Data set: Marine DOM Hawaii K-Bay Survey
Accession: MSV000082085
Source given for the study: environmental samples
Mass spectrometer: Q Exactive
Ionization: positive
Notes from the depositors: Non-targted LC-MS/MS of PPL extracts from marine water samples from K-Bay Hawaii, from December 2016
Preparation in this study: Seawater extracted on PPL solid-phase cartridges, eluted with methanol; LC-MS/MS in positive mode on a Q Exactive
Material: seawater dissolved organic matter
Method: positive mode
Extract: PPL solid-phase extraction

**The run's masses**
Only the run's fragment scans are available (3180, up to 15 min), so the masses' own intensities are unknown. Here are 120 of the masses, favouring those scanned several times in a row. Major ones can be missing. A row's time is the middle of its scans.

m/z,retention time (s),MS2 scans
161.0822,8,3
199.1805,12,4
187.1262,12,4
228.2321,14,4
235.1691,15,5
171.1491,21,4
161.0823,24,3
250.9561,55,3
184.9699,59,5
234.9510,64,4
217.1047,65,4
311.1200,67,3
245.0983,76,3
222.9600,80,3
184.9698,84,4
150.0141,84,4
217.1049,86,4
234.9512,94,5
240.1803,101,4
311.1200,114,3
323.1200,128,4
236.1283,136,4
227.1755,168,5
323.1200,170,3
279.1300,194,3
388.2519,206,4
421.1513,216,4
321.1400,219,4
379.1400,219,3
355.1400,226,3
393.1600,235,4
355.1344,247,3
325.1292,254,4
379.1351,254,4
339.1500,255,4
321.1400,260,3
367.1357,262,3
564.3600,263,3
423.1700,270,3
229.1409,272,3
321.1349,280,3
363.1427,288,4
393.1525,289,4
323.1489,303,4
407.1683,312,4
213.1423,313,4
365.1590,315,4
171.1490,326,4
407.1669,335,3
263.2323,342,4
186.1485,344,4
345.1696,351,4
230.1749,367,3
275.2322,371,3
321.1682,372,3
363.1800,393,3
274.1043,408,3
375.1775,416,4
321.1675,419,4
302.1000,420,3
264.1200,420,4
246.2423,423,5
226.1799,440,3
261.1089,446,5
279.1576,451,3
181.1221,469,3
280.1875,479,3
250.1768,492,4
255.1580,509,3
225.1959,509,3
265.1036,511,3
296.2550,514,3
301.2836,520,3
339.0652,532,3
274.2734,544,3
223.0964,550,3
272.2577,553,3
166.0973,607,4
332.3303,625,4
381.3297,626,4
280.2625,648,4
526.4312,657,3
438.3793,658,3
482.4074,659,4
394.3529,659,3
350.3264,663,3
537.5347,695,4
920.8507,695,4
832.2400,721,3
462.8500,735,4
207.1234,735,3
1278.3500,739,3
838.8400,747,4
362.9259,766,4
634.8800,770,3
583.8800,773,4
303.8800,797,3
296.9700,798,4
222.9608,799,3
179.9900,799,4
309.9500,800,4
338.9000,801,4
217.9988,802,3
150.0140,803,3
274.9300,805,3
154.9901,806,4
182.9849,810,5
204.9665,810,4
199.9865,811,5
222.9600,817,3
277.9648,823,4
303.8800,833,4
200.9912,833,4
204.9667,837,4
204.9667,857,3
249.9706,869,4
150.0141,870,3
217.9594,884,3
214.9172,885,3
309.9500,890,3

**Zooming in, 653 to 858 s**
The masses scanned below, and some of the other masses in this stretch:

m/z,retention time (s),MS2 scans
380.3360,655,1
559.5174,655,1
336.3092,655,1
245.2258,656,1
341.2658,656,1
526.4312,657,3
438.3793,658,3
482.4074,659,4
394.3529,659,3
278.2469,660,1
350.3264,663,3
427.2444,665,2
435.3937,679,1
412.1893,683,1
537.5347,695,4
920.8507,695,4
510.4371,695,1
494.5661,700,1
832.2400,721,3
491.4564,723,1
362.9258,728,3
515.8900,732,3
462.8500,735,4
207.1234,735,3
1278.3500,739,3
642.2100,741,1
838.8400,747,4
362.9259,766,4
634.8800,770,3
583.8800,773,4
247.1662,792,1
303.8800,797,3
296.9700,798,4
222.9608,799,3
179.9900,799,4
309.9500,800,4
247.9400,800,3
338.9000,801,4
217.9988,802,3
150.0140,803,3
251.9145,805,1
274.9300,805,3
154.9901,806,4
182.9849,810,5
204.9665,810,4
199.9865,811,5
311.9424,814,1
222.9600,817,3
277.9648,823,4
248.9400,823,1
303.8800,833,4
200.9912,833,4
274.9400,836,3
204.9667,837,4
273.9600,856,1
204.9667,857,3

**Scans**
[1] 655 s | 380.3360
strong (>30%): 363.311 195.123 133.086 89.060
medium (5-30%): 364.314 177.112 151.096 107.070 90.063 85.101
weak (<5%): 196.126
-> Likely 3,6,9,12-Tetraoxatetracosan-1-ol, CCCCCCCCCCCCOCCOCCOCCOCCO or a close isomer (C20H42O5, [M+NH4]+). (p = 0.82). Likely class: Organooxygen compounds.
Peak assignments:
- 363.311 C20H43O5+ (loss of NH3)
- 195.123 C8H19O5+ (loss of C12H27N)
- 151.096 C6H15O4+
- 107.070 C4H11O3+
- 85.101 C6H13+

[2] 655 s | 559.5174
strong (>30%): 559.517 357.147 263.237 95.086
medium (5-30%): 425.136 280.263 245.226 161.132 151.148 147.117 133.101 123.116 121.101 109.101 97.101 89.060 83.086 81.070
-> Ion formula probably C36H67N2O2+. Another ion of the same compound would help confirm this. (p = 0.75).
Peak assignments:
- 559.517 precursor
- 280.263 C18H34NO+
- 263.237 C18H31O+
- 245.226 C18H29+
- 161.132 C12H17+
- 151.148 C11H19+
- 147.117 C11H15+
- 133.101 C10H13+
- 123.116 C9H15+
- 121.101 C9H13+
- 109.101 C8H13+
- 97.101 C7H13+
- 95.086 C7H11+
- 83.086 C6H11+
- 81.070 C6H9+

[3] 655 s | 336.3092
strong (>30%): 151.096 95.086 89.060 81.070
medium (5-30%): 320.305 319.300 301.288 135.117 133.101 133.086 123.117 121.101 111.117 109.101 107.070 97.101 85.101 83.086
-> Likely Triethylene Glycol Monododecyl Ether, CCCCCCCCCCCCOCCOCCOCCO or a close isomer (C18H38O4, [M+NH4]+). (p = 0.78).
Peak assignments:
- 151.096 C6H15O4+ (loss of C12H27N)
- 135.117 C10H15+
- 133.101 C10H13+
- 123.117 C9H15+
- 121.101 C9H13+
- 111.117 C8H15+
- 109.101 C8H13+
- 107.070 C4H11O3+
- 97.101 C7H13+
- 95.086 C7H11+
- 85.101 C6H13+
- 83.086 C6H11+
- 81.070 C6H9+

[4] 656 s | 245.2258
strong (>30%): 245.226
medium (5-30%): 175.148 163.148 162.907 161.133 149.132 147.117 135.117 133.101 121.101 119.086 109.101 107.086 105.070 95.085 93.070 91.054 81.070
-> Composition C18H29+; not identified further. (p = 1.00).
Candidates for C18H30O [M+H-H2O]+, with the chance of each:
- octadeca-7,9,12,15-tetraen-6-ol, CCC=CCC=CCC=CC=CC(O)CCCCC 44%
- octadeca-3,6,10,12-tetraen-9-ol, CCC=CCC=CCC(O)C=CC=CCCCCC 6%
- octadeca-4,6,9,12-tetraen-3-ol, CCCCCC=CCC=CCC=CC=CC(O)CC 4%
- something else 46%
Peak assignments:
- 245.226 precursor
- 175.148 C13H19+ (loss of C5H10)
- 163.148 C12H19+ (loss of C6H10)
- 161.133 C12H17+ (loss of C6H12)
- 149.132 C11H17+ (loss of C7H12)
- 147.117 C11H15+ (loss of C7H14)
- 135.117 C10H15+ (loss of C8H14)
- 133.101 C10H13+ (loss of C8H16)
- 121.101 C9H13+ (loss of C9H16)
- 119.086 C9H11+ (loss of C9H18)
- 109.101 C8H13+ (loss of C10H16)
- 107.086 C8H11+ (loss of C10H18)
- 105.070 C8H9+ (loss of C10H20)
- 95.085 C7H11+ (loss of C11H18)
- 93.070 C7H9+ (loss of C11H20)
- 91.054 C7H7+ (loss of C11H22)
- 81.070 C6H9+ (loss of C12H20)

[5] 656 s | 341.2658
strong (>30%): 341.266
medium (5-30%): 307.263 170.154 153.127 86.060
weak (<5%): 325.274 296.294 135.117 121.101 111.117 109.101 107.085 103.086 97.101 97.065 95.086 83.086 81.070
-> Appears at about the same time as scan 3, and together they fit one molecule, C18H38O4, as [M+NH4]+ there and [M+Na]+ here. The ion is then C18H38NaO4+.

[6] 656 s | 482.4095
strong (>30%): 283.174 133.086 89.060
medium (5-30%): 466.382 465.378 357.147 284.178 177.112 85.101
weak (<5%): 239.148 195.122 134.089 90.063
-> Small ions: 89.060 C4H9O2+, 85.101 C6H13+. Often a marker: 89.060 (polyethylene glycol unit); isomers are possible. No confident formula. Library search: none.

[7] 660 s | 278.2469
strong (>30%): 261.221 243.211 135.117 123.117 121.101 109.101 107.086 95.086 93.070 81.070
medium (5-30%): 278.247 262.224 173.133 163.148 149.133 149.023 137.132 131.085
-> Composition C18H32NO+; not identified further. (p = 0.96).
Peak assignments:
- 278.247 precursor
- 261.221 C18H29O+ (loss of NH3)
- 243.211 C18H27+ (loss of H2O + NH3)
- 163.148 C12H19+ (loss of C6H13NO)
- 149.133 C11H17+ (loss of C7H15NO)
- 137.132 C10H17+ (loss of C8H15NO)
- 135.117 C10H15+ (loss of C8H17NO)
- 131.085 C10H11+
- 123.117 C9H15+ (loss of C9H17NO)
- 121.101 C9H13+ (loss of C9H19NO)
- 109.101 C8H13+ (loss of C10H19NO)
- 107.086 C8H11+ (loss of C10H21NO)
- 95.086 C7H11+ (loss of C11H21NO)
- 93.070 C7H9+ (loss of C11H23NO)
- 81.070 C6H9+ (loss of C12H23NO)

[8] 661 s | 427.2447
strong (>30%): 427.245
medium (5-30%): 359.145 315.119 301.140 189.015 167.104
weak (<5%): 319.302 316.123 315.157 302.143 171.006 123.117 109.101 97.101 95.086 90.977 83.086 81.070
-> C24H36NaO5+; most likely C24H36O5 as [M+Na]+. No structure assigned. (p = 0.94). Likely class: Benzene and substituted derivatives.
Candidates for C24H36O5 [M+Na]+, with the chance of each:
- CCCCC(CC)COC(=O)c1ccccc1C(=O)OCC(CC)CCC(C)=O (in silico) 8%
- 2-O-octanoyl 1-O-octyl benzene-1,2-dicarboxylate, CCCCCCCCOC(=O)c1ccccc1C(=O)OC(=O)CCCCCCC 5%
- something else 87%
Peak assignments:
- 427.245 precursor
- 315.157 C17H24NaO4+ (loss of C7H12O)
- 315.119 C16H20NaO5+ (loss of C8H16)
- 301.140 C16H22NaO4+ (loss of C8H14O)
- 189.015 C8H6NaO4+
- 167.104 C8H16NaO2+
- 123.117 C9H15+
- 109.101 C8H13+
- 97.101 C7H13+
- 95.086 C7H11+
- 83.086 C6H11+
- 81.070 C6H9+

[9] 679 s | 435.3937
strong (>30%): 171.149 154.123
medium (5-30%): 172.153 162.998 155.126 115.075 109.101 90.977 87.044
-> Composition C27H51N2O2+; not identified further. (p = 1.00).
Peak assignments:
- 171.149 C9H19N2O+
- 154.123 C9H16NO+
- 115.075 C6H11O2+
- 109.101 C8H13+
- 87.044 C4H7O2+

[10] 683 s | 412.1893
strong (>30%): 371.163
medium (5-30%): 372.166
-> Tentative formulas, best first: C27H26NO3+ 0.27. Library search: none.

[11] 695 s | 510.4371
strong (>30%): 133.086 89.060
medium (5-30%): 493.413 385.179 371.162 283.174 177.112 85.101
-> C27H60NO7+; most likely C27H56O7 as [M+NH4]+. No structure assigned. (p = 0.97).
Candidates for C27H56O7 [M+NH4]+, with the chance of each:
- CCCCCCCCCCCCCCCOCCOCCOCCOCCOCCOCCO 50%
- something else 50%
Peak assignments:
- 283.174 C12H27O7+
- 85.101 C6H13+

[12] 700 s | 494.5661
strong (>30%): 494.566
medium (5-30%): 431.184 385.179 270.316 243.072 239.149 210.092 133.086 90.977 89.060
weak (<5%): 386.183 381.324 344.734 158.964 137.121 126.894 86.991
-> Small ions: 133.086 C6H13O3+, 89.060 C4H9O2+. Often a marker: 133.086 (polyethylene glycol unit), 89.060 (polyethylene glycol unit); isomers are possible. No confident formula. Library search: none.

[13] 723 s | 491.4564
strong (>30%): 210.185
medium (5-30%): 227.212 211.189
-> C31H59N2O2+; most likely C31H58N2O2 as [M+H]+. No structure assigned. (p = 0.75).
Peak assignments:
- 227.212 C13H27N2O+
- 210.185 C13H24NO+

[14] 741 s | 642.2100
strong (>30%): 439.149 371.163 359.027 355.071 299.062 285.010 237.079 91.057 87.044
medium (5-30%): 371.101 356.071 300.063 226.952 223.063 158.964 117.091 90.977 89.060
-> Reads as siloxane background ion. (p = 0.95)

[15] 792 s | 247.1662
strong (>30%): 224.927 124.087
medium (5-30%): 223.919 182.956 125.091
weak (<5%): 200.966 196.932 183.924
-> Composition C12H19N6+; not identified further. Another ion of the same compound would help confirm this. (p = 0.91).
Peak assignments:
- 124.087 C6H10N3+ (loss of C6H9N3)

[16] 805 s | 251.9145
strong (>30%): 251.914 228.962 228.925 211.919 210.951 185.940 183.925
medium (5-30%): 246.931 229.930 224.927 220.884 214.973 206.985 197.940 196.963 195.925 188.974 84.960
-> Reads as inorganic or metal-containing ion. (p = 0.80)

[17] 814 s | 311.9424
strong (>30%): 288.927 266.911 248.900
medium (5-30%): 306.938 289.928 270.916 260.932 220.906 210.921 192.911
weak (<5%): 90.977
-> Reads as inorganic or metal-containing ion. (p = 0.80)

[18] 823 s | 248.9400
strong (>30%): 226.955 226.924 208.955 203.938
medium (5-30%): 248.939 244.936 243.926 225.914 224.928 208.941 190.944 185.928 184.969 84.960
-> Reads as inorganic or metal-containing ion. (p = 0.65)

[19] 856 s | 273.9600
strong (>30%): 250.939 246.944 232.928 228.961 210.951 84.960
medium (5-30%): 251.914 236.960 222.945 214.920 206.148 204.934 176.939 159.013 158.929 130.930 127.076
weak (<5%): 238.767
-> Reads as inorganic or metal-containing ion. (p = 0.80)

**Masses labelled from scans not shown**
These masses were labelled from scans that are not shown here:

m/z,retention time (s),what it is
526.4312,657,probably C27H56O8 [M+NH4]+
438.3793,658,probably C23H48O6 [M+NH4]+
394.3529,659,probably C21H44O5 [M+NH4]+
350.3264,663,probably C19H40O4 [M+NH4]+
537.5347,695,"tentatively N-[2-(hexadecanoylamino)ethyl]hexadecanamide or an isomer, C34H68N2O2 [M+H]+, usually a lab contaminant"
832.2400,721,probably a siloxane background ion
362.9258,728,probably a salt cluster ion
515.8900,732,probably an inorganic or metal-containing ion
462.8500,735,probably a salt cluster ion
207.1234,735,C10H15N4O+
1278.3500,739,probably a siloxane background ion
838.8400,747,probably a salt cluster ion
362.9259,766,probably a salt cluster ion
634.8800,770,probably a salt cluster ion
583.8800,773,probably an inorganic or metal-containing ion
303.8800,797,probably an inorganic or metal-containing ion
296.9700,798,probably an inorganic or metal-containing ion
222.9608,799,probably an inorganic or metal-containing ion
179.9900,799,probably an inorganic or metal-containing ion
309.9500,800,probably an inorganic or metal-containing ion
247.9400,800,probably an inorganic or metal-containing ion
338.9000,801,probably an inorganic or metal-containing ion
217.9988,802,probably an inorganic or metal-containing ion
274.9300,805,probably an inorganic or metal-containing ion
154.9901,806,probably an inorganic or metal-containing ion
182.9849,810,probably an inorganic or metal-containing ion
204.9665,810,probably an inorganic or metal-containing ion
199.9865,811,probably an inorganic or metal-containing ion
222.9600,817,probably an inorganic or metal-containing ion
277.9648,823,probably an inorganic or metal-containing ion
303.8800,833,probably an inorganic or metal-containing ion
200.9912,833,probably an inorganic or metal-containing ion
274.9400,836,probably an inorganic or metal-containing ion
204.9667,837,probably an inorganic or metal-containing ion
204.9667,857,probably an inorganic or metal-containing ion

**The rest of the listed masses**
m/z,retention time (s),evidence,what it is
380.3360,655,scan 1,"likely 3,6,9,12-Tetraoxatetracosan-1-ol or an isomer, C20H42O5 [M+NH4]+, usually a lab contaminant"
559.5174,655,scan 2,tentatively C36H67N2O2+
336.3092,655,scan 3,"likely Triethylene Glycol Monododecyl Ether or an isomer, C18H38O4 [M+NH4]+, usually a lab contaminant"
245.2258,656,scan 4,C18H29+
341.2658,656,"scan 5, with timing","probably [M+Na]+ of the molecule that gives 336.3092 (likely Triethylene Glycol Monododecyl Ether or an isomer), usually a lab contaminant"
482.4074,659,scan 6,unknown
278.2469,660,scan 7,C18H32NO+
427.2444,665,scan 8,probably C24H36O5 [M+Na]+
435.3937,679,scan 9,C27H51N2O2+
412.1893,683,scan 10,unknown
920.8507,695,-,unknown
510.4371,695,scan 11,probably C27H56O7 [M+NH4]+
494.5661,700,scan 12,unknown
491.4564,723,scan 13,probably C31H58N2O2 [M+H]+
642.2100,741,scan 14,probably a siloxane background ion
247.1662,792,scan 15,probably C12H19N6+
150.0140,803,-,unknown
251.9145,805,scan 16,probably an inorganic or metal-containing ion
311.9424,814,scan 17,probably an inorganic or metal-containing ion
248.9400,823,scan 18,probably an inorganic or metal-containing ion
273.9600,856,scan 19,probably an inorganic or metal-containing ion

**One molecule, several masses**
- At 655 s, 2 masses probably come from one molecule, likely Triethylene Glycol Monododecyl Ether or an isomer (C18H38O4), usually a lab contaminant: 336.3092 [M+NH4]+ and 341.2658 [M+Na]+.